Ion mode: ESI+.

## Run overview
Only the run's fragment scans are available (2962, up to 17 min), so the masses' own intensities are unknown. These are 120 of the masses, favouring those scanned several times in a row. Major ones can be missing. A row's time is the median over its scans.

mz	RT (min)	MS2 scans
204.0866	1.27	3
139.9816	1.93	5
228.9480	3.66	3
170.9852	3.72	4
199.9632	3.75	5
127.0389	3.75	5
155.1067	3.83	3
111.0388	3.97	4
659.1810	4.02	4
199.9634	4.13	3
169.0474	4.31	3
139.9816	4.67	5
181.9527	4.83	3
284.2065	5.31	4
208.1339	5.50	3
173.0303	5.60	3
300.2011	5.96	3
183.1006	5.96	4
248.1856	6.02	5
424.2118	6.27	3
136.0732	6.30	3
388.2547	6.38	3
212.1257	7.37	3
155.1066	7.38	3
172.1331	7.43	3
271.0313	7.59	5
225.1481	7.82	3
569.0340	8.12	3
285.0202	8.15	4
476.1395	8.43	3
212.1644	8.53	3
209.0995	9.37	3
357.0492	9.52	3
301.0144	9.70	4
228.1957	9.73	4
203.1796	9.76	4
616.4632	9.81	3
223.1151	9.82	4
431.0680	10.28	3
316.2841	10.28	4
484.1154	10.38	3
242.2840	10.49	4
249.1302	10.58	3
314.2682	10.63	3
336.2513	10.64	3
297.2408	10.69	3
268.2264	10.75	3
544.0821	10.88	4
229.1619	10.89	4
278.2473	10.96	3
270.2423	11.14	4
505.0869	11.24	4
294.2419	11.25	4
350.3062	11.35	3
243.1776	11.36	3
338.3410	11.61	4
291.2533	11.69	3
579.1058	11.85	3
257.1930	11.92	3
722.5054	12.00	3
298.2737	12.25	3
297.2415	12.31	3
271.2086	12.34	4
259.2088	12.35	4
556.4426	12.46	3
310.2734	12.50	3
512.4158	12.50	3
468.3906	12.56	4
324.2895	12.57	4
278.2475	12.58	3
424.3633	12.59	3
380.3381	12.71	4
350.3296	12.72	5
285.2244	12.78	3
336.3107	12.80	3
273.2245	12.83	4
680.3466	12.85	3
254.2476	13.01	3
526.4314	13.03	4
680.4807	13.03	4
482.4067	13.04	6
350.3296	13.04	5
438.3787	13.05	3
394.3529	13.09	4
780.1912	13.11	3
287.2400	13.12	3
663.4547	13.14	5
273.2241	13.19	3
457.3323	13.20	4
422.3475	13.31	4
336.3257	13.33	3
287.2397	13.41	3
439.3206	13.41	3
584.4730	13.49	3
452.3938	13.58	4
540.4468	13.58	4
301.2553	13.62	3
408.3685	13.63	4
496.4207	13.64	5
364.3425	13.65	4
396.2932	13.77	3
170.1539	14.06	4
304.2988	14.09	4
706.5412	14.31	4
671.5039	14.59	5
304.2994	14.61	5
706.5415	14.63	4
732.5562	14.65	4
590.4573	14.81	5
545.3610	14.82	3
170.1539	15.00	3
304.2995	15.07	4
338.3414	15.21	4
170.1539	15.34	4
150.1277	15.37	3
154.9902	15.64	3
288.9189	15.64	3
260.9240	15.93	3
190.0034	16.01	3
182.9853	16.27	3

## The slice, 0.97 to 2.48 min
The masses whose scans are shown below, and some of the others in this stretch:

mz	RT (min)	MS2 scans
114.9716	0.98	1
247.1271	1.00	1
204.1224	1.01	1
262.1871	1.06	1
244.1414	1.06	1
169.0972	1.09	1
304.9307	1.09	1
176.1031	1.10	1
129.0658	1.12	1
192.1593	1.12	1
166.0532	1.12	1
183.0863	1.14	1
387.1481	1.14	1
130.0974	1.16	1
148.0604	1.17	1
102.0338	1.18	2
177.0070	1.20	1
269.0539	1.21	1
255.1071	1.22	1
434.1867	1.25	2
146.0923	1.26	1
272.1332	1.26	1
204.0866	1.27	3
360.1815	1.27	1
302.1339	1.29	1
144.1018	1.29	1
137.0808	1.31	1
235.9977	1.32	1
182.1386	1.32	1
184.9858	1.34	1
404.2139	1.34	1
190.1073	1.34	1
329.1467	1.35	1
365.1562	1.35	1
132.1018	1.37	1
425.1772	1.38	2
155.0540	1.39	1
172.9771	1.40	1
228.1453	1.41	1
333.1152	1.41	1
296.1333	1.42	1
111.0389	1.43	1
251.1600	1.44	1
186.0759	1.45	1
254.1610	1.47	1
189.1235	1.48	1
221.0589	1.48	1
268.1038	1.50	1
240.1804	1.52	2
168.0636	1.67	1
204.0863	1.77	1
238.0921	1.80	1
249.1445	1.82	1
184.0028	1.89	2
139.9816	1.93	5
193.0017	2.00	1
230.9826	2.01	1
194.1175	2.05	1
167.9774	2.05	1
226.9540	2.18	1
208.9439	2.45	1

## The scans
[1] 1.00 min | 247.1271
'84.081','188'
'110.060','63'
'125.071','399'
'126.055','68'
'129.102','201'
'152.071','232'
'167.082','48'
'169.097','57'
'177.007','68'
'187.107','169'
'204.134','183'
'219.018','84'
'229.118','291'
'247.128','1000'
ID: Formula candidates: C10H19N2O5+ 0.76. If right, neutral C10H18N2O5, [M+H]+. If C10H19N2O5+: assigned ions: 229.118 C10H17N2O4+, 187.107 C8H15N2O3+, 169.097 C8H13N2O2+, 167.082 C8H11N2O2+, 152.071 C8H10NO2+, 129.102 C6H13N2O+, 126.055 C6H8NO2+, 125.071 C6H9N2O+, 110.060 C6H8NO+, 84.081 C5H10N+.

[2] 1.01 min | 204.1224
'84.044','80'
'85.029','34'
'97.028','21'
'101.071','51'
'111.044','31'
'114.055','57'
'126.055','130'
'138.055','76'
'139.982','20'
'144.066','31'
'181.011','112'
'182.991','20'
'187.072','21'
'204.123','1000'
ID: Best ion formula, uncertain: C9H18NO4+. (p = 0.76).
Peak assignments: 204.123 = precursor | 144.066 = C6H10NO3+ (C3H8O lost) | 138.055 = C7H8NO2+ | 126.055 = C6H8NO2+ | 114.055 = C5H8NO2+ (C4H10O2 lost) | 111.044 = C6H7O2+ | 97.028 = C5H5O2+ | 85.029 = C4H5O2+ | 84.044 = C4H6NO+

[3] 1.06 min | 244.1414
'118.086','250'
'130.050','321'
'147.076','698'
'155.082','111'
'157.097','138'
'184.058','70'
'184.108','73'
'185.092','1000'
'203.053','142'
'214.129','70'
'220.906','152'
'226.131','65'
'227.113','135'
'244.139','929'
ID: Small ions: 147.076 C5H11N2O3+.

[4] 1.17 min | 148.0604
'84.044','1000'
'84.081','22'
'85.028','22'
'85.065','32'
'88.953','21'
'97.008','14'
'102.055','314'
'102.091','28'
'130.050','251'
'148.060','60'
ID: Best structure, with high confidence: glutamic acid, NC(CCC(=O)O)C(=O)O (C5H9NO4, [M+H]+). (p = 0.93). Class: Carboxylic acids and derivatives.
Peak assignments: 148.060 = precursor | 130.050 = C5H8NO3+ (H2O lost) | 102.055 = C4H8NO2+ (CH2O2 lost) | 84.044 = C4H6NO+ (CH2O2 + H2O lost)
Candidates for C5H9NO4 [M+H]+, with the chance of each: glutamic acid, NC(CCC(=O)O)C(=O)O, p=0.93 | something else, p=0.07

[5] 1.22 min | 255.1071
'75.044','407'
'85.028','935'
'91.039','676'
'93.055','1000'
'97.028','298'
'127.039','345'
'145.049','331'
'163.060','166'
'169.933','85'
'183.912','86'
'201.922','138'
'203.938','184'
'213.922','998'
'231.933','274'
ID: Ion C9H19O8+, likely [M+H]+ of C9H18O8; structure open. (p = 0.94).
Peak assignments: 163.060 = C6H11O5+ (C3H8O3 lost) | 145.049 = C6H9O4+ | 127.039 = C6H7O3+ | 97.028 = C5H5O2+ | 93.055 = C3H9O3+ | 91.039 = C3H7O3+ | 85.028 = C4H5O2+ | 75.044 = C3H7O2+
Candidates for C9H18O8 [M+H]+, with the chance of each: OCC(O)COC1OC(CO)C(O)C(O)C1O, p=0.52 | 2-(alpha-galactosyl)glycerol, OCC(CO)OC1OC(CO)C(O)C(O)C1O, p=0.23 | OCC(O)COC1(O)COC(C(O)CO)C1O, p=0.03 | something else, p=0.22

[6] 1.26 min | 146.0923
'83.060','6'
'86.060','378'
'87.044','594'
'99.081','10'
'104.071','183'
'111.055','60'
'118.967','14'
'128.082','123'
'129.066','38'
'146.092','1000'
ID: C5H11N3O2, seen as [M+H]+. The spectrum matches 4-guanidinobutanoic acid, N=C(N)NCCCC(=O)O (MSI level 2).
Peak assignments: 146.092 = precursor | 129.066 = C5H9N2O2+ (NH3 lost) | 128.082 = C5H10N3O+ (H2O lost) | 111.055 = C5H7N2O+ (H2O + NH3 lost) | 104.071 = C4H10NO2+ (CH2N2 lost) | 87.044 = C4H7O2+ from *CCCC(=O)O | 86.060 = C4H8NO+ (CH4N2O lost) | 83.060 = C4H7N2+ (CH5NO2 lost)

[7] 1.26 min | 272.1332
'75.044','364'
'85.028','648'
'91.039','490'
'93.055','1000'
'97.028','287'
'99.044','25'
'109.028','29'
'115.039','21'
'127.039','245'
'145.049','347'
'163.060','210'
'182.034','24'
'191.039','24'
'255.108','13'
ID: Comes out with scan 5, and together they fit one molecule, C9H18O8, as [M+H]+ there and [M+NH4]+ here. Tentatively 2-(alpha-galactosyl)glycerol, OCC(CO)OC1OC(CO)C(O)C(O)C1O or a related isomer (C9H18O8, [M+NH4]+). (p = 0.60). Class: Glycerolipids.
Peak assignments: 163.060 = C6H11O5+ | 145.049 = C6H9O4+ | 127.039 = C6H7O3+ | 97.028 = C5H5O2+ | 93.055 = C3H9O3+ | 91.039 = C3H7O3+ | 85.028 = C4H5O2+ | 75.044 = C3H7O2+

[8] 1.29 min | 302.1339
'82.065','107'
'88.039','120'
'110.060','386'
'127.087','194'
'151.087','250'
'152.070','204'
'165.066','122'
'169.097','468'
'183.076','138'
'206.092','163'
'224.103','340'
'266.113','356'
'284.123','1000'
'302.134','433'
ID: Ion C12H20N3O6+, likely [M+H]+ of C12H19N3O6; structure open. (p = 0.72).
Peak assignments: 302.134 = precursor | 284.123 = C12H18N3O5+ (H2O lost) | 266.113 = C12H16N3O4+ (2 H2O lost) | 224.103 = C10H14N3O3+ (C2H6O3 lost) | 206.092 = C10H12N3O2+ | 183.076 = C8H11N2O3+ | 169.097 = C8H13N2O2+ | 165.066 = C8H9N2O2+ | 152.070 = C8H10NO2+ | 151.087 = C8H11N2O+ | 127.087 = C6H11N2O+ | 110.060 = C6H8NO+ | 88.039 = C3H6NO2+ | 82.065 = C5H8N+

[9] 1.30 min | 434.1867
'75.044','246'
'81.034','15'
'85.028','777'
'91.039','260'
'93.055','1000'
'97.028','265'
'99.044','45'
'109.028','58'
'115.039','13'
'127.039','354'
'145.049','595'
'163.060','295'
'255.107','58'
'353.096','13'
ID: Ion C15H32NO13+, likely [M+NH4]+ of C15H28O13; structure open. (p = 0.97).
Peak assignments: 255.107 = C9H19O8+ | 163.060 = C6H11O5+ | 145.049 = C6H9O4+ | 127.039 = C6H7O3+ | 109.028 = C6H5O2+ | 99.044 = C5H7O2+ | 97.028 = C5H5O2+ | 93.055 = C3H9O3+ | 91.039 = C3H7O3+ | 85.028 = C4H5O2+ | 75.044 = C3H7O2+
Candidates for C15H28O13 [M+NH4]+, with the chance of each: OCC(O)COC1OC(COC2OC(CO)C(O)C(O)C2O)C(O)C(O)C1O, p=0.09 | OCC1OC(OCC(O)COC2OC(CO)C(O)C(O)C2O)C(O)C(O)C1O, p=0.05 | 2-(D-glucopyranosyloxy)-3-hydroxypropyl D-galactopyranoside, OCC(COC1OC(CO)C(O)C(O)C1O)OC1OC(CO)C(O)C(O)C1O, p=0.04 | something else, p=0.82

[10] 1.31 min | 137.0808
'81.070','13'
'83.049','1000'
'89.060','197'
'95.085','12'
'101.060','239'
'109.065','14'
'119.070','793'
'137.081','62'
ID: Ion C5H13O4+, likely [M+H]+ of C5H12O4; structure open. (p = 1.00).
Peak assignments: 137.081 = precursor | 119.070 = C5H11O3+ (H2O lost) | 101.060 = C5H9O2+ (2 H2O lost) | 89.060 = C4H9O2+ (CH4O2 lost) | 83.049 = C5H7O+ (3 H2O lost)
Candidates for C5H12O4 [M+H]+, with the chance of each: Pentaerythritol, OCC(CO)(CO)CO, p=0.41 | 2-Methylerythritol, CC(O)(CO)C(O)CO, p=0.12 | 2-Deoxy-erythro-pentitol, OCCC(O)C(O)CO, p=0.07 | 2-(hydroxymethyl)-2-methylpropane-1,1,3-triol, CC(CO)(CO)C(O)O, p=0.06 | 3-deoxyarabinitol, OCC(O)CC(O)CO, p=0.05 | something else, p=0.29

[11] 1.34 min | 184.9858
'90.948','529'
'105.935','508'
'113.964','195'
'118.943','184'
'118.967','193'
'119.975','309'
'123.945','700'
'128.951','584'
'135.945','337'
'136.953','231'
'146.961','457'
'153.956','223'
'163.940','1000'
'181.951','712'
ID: Reads as inorganic or metal-containing ion. (p = 0.80)

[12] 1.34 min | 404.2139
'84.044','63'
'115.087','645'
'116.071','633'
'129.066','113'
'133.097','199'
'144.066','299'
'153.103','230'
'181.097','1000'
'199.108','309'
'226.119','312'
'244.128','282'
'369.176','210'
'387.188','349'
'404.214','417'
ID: Ion C16H30N5O7+, likely [M+H]+ of C16H29N5O7; structure open. (p = 0.86).
Peak assignments: 404.214 = precursor | 387.188 = C16H27N4O7+ (NH3 lost) | 369.176 = C16H25N4O6+ (H2O + NH3 lost) | 244.128 = C10H18N3O4+ | 226.119 = C10H16N3O3+ | 199.108 = C9H15N2O3+ | 181.097 = C9H13N2O2+ | 153.103 = C8H13N2O+ | 144.066 = C6H10NO3+ | 133.097 = C5H13N2O2+ | 129.066 = C5H9N2O2+ | 116.071 = C5H10NO2+ | 115.087 = C5H11N2O+ | 84.044 = C4H6NO+

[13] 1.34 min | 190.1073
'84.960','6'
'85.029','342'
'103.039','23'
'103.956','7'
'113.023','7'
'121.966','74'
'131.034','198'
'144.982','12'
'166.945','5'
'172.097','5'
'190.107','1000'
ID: Composition C8H16NO4+; not identified further. (p = 1.00).
Peak assignments: 190.107 = precursor | 131.034 = C5H7O4+ (C3H9N lost) | 103.039 = C4H7O3+ (C4H9NO lost) | 85.029 = C4H5O2+

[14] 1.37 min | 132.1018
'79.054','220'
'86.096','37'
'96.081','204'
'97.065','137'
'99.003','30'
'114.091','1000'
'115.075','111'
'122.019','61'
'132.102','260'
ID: Ion C6H14NO2+, likely [M+H]+ of C6H13NO2; structure open. (p = 1.00).
Peak assignments: 132.102 = precursor | 115.075 = C6H11O2+ (NH3 lost) | 114.091 = C6H12NO+ (H2O lost) | 97.065 = C6H9O+ (H2O + NH3 lost) | 96.081 = C6H10N+ (2 H2O lost) | 79.054 = C6H7+ (2 H2O + NH3 lost)
Candidates for C6H13NO2 [M+H]+, with the chance of each: Aminocaproic acid, NCCCCCC(=O)O, p=0.23 | NCCCCC(O)C=O (in silico), p=0.04 | something else, p=0.73

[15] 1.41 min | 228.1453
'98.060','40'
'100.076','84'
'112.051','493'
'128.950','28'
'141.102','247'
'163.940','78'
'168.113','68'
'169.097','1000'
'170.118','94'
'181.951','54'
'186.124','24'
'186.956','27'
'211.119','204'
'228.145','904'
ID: Ion C9H18N5O2+, likely [M+H]+ of C9H17N5O2; structure open. (p = 0.93). Class: Carboxylic acids and derivatives.
Peak assignments: 228.145 = precursor | 211.119 = C9H15N4O2+ (NH3 lost) | 169.097 = C8H13N2O2+ (CH5N3 lost) | 168.113 = C8H14N3O+ (CH4N2O lost) | 141.102 = C7H13N2O+ (C2H5N3O lost) | 112.051 = C4H6N3O+ | 100.076 = C5H10NO+ | 98.060 = C5H8NO+
Candidates for C9H17N5O2 [M+H]+, with the chance of each: CC1NC(=O)C(CCCNC(=N)N)NC1=O (in silico), p=0.15 | CCN1C(=O)NC(=O)C1CCCN=C(N)N, p=0.03 | something else, p=0.82

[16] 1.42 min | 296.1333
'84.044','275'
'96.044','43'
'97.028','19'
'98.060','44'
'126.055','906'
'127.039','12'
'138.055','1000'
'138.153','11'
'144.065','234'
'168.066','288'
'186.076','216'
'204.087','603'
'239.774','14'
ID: Ion C11H22NO8+, likely [M+H]+ of C11H21NO8; structure open. (p = 0.99).
Peak assignments: 204.087 = C8H14NO5+ (C3H8O3 lost) | 186.076 = C8H12NO4+ | 168.066 = C8H10NO3+ | 144.065 = C6H10NO3+ | 138.055 = C7H8NO2+ | 126.055 = C6H8NO2+ | 98.060 = C5H8NO+ | 96.044 = C5H6NO+ | 84.044 = C4H6NO+

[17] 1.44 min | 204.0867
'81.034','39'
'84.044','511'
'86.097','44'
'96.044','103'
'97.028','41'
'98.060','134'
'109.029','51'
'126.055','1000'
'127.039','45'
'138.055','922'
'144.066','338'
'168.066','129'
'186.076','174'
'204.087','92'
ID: Composition C8H14NO5+; not identified further. (p = 1.00).
Peak assignments: 204.087 = precursor | 186.076 = C8H12NO4+ (H2O lost) | 168.066 = C8H10NO3+ (2 H2O lost) | 144.066 = C6H10NO3+ (C2H4O2 lost) | 138.055 = C7H8NO2+ | 127.039 = C6H7O3+ (C2H7NO2 lost) | 126.055 = C6H8NO2+ (C2H6O3 lost) | 109.029 = C6H5O2+ | 98.060 = C5H8NO+ | 97.028 = C5H5O2+ | 96.044 = C5H6NO+ | 86.097 = C5H12N+ | 84.044 = C4H6NO+

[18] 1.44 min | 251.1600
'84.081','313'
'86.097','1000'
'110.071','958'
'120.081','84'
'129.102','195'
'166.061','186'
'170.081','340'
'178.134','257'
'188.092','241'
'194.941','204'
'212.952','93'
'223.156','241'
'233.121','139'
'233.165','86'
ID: Small ions: 86.097 C5H12N+, 84.081 C5H10N+. Often a marker: 86.097 (leucine or isoleucine immonium), 84.081 (lysine or pipecolate immonium); isomers are possible.

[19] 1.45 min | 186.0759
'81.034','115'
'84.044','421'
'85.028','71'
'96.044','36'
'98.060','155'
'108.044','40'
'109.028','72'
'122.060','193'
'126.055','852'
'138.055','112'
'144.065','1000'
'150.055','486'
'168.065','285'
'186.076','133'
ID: Composition C8H12NO4+; not identified further. (p = 1.00).
Peak assignments: 186.076 = precursor | 168.065 = C8H10NO3+ (H2O lost) | 150.055 = C8H8NO2+ (2 H2O lost) | 144.065 = C6H10NO3+ (C2H2O lost) | 138.055 = C7H8NO2+ (CH4O2 lost) | 126.055 = C6H8NO2+ (C2H4O2 lost) | 122.060 = C7H8NO+ (CH2O2 + H2O lost) | 109.028 = C6H5O2+ (C2H7NO2 lost) | 98.060 = C5H8NO+ (C3H4O3 lost) | 85.028 = C4H5O2+ | 84.044 = C4H6NO+ | 81.034 = C5H5O+

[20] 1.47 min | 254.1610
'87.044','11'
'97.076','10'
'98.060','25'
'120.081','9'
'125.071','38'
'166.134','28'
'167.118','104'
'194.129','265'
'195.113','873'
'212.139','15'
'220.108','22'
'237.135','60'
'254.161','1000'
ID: Ion C11H20N5O2+, likely [M+H]+ of C11H19N5O2; structure open. (p = 0.98).
Peak assignments: 254.161 = precursor | 237.135 = C11H17N4O2+ (NH3 lost) | 195.113 = C10H15N2O2+ (CH5N3 lost) | 194.129 = C10H16N3O+ (CH4N2O lost) | 167.118 = C9H15N2O+ (C2H5N3O lost) | 125.071 = C6H9N2O+
Candidates for C11H19N5O2 [M+H]+, with the chance of each: Verpacamide A, NC(N)=NCCCC1NC(=O)C2CCCN2C1=O, p=0.43 | something else, p=0.57

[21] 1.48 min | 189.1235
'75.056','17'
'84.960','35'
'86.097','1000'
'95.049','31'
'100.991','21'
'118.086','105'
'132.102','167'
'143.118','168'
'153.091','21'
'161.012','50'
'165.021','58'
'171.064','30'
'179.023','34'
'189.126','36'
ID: Ion C8H17N2O3+, likely [M+H]+ of C8H16N2O3; structure open. (p = 0.94).
Peak assignments: 143.118 = C7H15N2O+ (CH2O2 lost) | 132.102 = C6H14NO2+ (C2H3NO lost) | 118.086 = C5H12NO2+ (C3H5NO lost) | 86.097 = C5H12N+
Candidates for C8H16N2O3 [M+H]+, with the chance of each: Gly-Ile, CCC(C)C(NC(=O)CN)C(=O)O, p=0.15 | Gly-Leu, CC(C)CC(NC(=O)CN)C(=O)O, p=0.12 | something else, p=0.73

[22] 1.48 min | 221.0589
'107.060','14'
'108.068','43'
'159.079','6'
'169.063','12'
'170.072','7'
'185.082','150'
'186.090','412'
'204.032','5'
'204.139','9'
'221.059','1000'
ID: Ion C10H10ClN4+, likely [M+H]+ of C10H9ClN4; structure open. (p = 0.98).
Peak assignments: 221.059 = precursor | 186.090 = C10H10N4+• | 185.082 = C10H9N4+ (HCl lost) | 108.068 = C6H8N2+•
Candidates for C10H9ClN4 [M+H]+, with the chance of each: 4-N-(6-chloropyridazin-3-yl)benzene-1,4-diamine, Nc1ccc(Nc2ccc(Cl)nn2)cc1, p=0.15 | 4-N-(5-chloropyrimidin-2-yl)benzene-1,4-diamine, Nc1ccc(Nc2ncc(Cl)cn2)cc1, p=0.04 | Nc1ccc(Nc2nccc(Cl)n2)cc1 (in silico), p=0.03 | something else, p=0.78

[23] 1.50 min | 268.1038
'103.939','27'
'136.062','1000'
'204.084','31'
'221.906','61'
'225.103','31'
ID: Ion C10H14N5O4+, likely [M+H]+ of C10H13N5O4; structure open. (p = 0.76).
Peak assignments: 136.062 = C5H6N5+
Candidates for C10H13N5O4 [M+H]+, with the chance of each: Adenosine, Nc1ncnc2c1ncn2C1OC(CO)C(O)C1O, p=0.30 | 2-(hydroxymethyl)-5-(2-imino-1H-purin-9-yl)oxolane-3,4-diol, N=c1nc2c(c[nH]1)ncn2C1OC(CO)C(O)C1O, p=0.05 | something else, p=0.65

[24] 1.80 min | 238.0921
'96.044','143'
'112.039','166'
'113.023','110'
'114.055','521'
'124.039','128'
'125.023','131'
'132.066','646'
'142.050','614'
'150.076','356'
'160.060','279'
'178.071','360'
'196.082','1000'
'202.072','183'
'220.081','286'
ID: Ion C8H16NO7+, likely [M+H]+ of C8H15NO7; structure open. (p = 0.99). Class: Carboxylic acids and derivatives.
Peak assignments: 220.081 = C8H14NO6+ (H2O lost) | 202.072 = C8H12NO5+ (2 H2O lost) | 196.082 = C6H14NO6+ (C2H2O lost) | 178.071 = C6H12NO5+ (C2H4O2 lost) | 160.060 = C6H10NO4+ (C2H6O3 lost) | 150.076 = C5H12NO4+ (C3H4O3 lost) | 142.050 = C6H8NO3+ | 132.066 = C5H10NO3+ | 125.023 = C6H5O3+ | 124.039 = C6H6NO2+ | 114.055 = C5H8NO2+ | 113.023 = C5H5O3+ | 112.039 = C5H6NO2+ | 96.044 = C5H6NO+
Candidates for C8H15NO7 [M+H]+, with the chance of each: N-acetyl-glucosaminic acid, CC(=O)NC(C(=O)O)C(O)C(O)C(O)CO, p=0.27 | CC(=O)OC(C(N)C(=O)O)C(O)C(O)CO (in silico), p=0.04 | CC(=O)OC(C(O)CO)C(O)C(N)C(=O)O (in silico), p=0.04 | something else, p=0.65

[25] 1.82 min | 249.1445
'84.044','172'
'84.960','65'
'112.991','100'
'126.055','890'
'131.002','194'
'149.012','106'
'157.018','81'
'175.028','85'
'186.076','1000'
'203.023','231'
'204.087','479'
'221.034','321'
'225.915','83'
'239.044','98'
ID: Mass differences fit C2H7N to 204.087. Small ions: 84.044 C4H6NO+. Often a marker: 84.044 (glutamate or glutamine fragment); isomers are possible. Formula candidates: C10H21N2O5+ 0.26.

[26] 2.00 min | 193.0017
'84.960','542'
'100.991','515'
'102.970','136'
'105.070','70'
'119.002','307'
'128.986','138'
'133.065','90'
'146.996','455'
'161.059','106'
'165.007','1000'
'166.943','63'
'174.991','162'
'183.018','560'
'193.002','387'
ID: Reads as calcium adduct ion (CaC4H9O6+). (p = 0.97)

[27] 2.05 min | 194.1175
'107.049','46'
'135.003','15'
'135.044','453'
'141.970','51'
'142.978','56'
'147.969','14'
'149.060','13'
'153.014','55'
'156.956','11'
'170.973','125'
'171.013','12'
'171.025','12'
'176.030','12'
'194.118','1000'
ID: Composition C11H16NO2+; not identified further. This scan alone may not settle the call. (p = 0.98).
Peak assignments: 194.118 = precursor | 135.044 = C8H7O2+ (C3H9N lost) | 107.049 = C7H7O+ (C4H9NO lost)

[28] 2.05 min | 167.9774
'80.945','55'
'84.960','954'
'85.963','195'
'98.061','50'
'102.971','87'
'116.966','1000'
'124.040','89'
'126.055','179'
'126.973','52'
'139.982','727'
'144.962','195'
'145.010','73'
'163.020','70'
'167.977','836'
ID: Reads as inorganic or metal-containing ion. This scan alone may not settle the call. (p = 0.76)

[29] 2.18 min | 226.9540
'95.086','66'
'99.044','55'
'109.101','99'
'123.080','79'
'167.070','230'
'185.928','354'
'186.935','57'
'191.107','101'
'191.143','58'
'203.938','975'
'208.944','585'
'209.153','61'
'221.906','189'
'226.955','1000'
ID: Mass differences fit H2O to 208.944.

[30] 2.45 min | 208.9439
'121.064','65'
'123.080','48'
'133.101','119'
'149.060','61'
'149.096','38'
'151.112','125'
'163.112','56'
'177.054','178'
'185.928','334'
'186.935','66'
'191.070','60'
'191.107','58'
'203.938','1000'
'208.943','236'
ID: Not annotated.

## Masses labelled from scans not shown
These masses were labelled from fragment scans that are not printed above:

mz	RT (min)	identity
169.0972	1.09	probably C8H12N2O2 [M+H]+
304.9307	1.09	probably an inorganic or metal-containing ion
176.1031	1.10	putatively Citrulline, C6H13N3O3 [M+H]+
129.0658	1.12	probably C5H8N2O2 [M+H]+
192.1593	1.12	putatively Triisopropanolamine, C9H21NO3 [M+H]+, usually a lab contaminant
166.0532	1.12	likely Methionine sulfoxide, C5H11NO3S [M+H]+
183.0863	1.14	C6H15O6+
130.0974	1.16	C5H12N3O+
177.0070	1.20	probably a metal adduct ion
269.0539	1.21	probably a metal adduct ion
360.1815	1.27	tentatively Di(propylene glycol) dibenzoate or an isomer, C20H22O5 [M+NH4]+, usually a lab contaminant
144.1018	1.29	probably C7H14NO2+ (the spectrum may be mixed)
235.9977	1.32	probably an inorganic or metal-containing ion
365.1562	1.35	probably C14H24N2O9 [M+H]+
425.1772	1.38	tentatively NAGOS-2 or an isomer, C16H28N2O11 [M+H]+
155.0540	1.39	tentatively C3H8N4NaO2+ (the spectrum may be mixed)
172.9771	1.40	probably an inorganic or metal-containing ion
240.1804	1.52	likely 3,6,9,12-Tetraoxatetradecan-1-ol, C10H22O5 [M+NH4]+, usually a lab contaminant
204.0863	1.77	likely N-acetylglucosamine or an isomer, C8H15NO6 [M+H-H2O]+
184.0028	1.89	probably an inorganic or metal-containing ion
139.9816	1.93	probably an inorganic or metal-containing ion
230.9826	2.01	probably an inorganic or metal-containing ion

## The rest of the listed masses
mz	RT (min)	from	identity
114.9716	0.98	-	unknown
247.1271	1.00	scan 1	unknown
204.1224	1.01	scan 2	tentatively C9H18NO4+
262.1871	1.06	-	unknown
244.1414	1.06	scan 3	unknown
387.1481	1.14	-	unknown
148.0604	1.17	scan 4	glutamic acid, C5H9NO4 [M+H]+
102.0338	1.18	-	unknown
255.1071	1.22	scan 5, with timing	probably [M+H]+ of the molecule that gives 272.1332 (tentatively 2-(alpha-galactosyl)glycerol or an isomer)
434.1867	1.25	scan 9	probably C15H28O13 [M+NH4]+
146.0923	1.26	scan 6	putatively 4-guanidinobutanoic acid, C5H11N3O2 [M+H]+
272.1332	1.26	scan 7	tentatively 2-(alpha-galactosyl)glycerol or an isomer, C9H18O8 [M+NH4]+
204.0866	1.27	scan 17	C8H14NO5+
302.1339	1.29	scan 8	probably C12H19N3O6 [M+H]+
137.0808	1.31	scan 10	probably C5H12O4 [M+H]+
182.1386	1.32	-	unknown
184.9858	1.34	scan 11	probably an inorganic or metal-containing ion
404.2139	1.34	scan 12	probably C16H29N5O7 [M+H]+
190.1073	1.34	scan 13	C8H16NO4+
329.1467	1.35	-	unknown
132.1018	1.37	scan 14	probably C6H13NO2 [M+H]+
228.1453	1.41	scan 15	probably C9H17N5O2 [M+H]+
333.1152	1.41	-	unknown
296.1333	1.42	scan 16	probably C11H21NO8 [M+H]+
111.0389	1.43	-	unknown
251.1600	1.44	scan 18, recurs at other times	unknown (perhaps background, or a peak's tail)
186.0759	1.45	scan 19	C8H12NO4+
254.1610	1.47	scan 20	probably C11H19N5O2 [M+H]+
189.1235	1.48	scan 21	probably C8H16N2O3 [M+H]+
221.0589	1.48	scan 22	probably C10H9ClN4 [M+H]+
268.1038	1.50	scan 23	probably C10H13N5O4 [M+H]+
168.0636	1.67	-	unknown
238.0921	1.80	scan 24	probably C8H15NO7 [M+H]+
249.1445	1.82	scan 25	unknown
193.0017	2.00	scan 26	probably a calcium adduct ion
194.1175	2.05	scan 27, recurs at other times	probably C11H16NO2+ (perhaps background, or a peak's tail)
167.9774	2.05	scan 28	probably an inorganic or metal-containing ion
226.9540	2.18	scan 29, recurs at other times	unknown (perhaps background, or a peak's tail)
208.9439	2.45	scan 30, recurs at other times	unknown (perhaps background, or a peak's tail)

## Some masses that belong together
- At 1.26 min, 2 masses probably come from one molecule, tentatively 2-(alpha-galactosyl)glycerol or an isomer (C9H18O8): 272.1332 [M+NH4]+ and 255.1071 [M+H]+.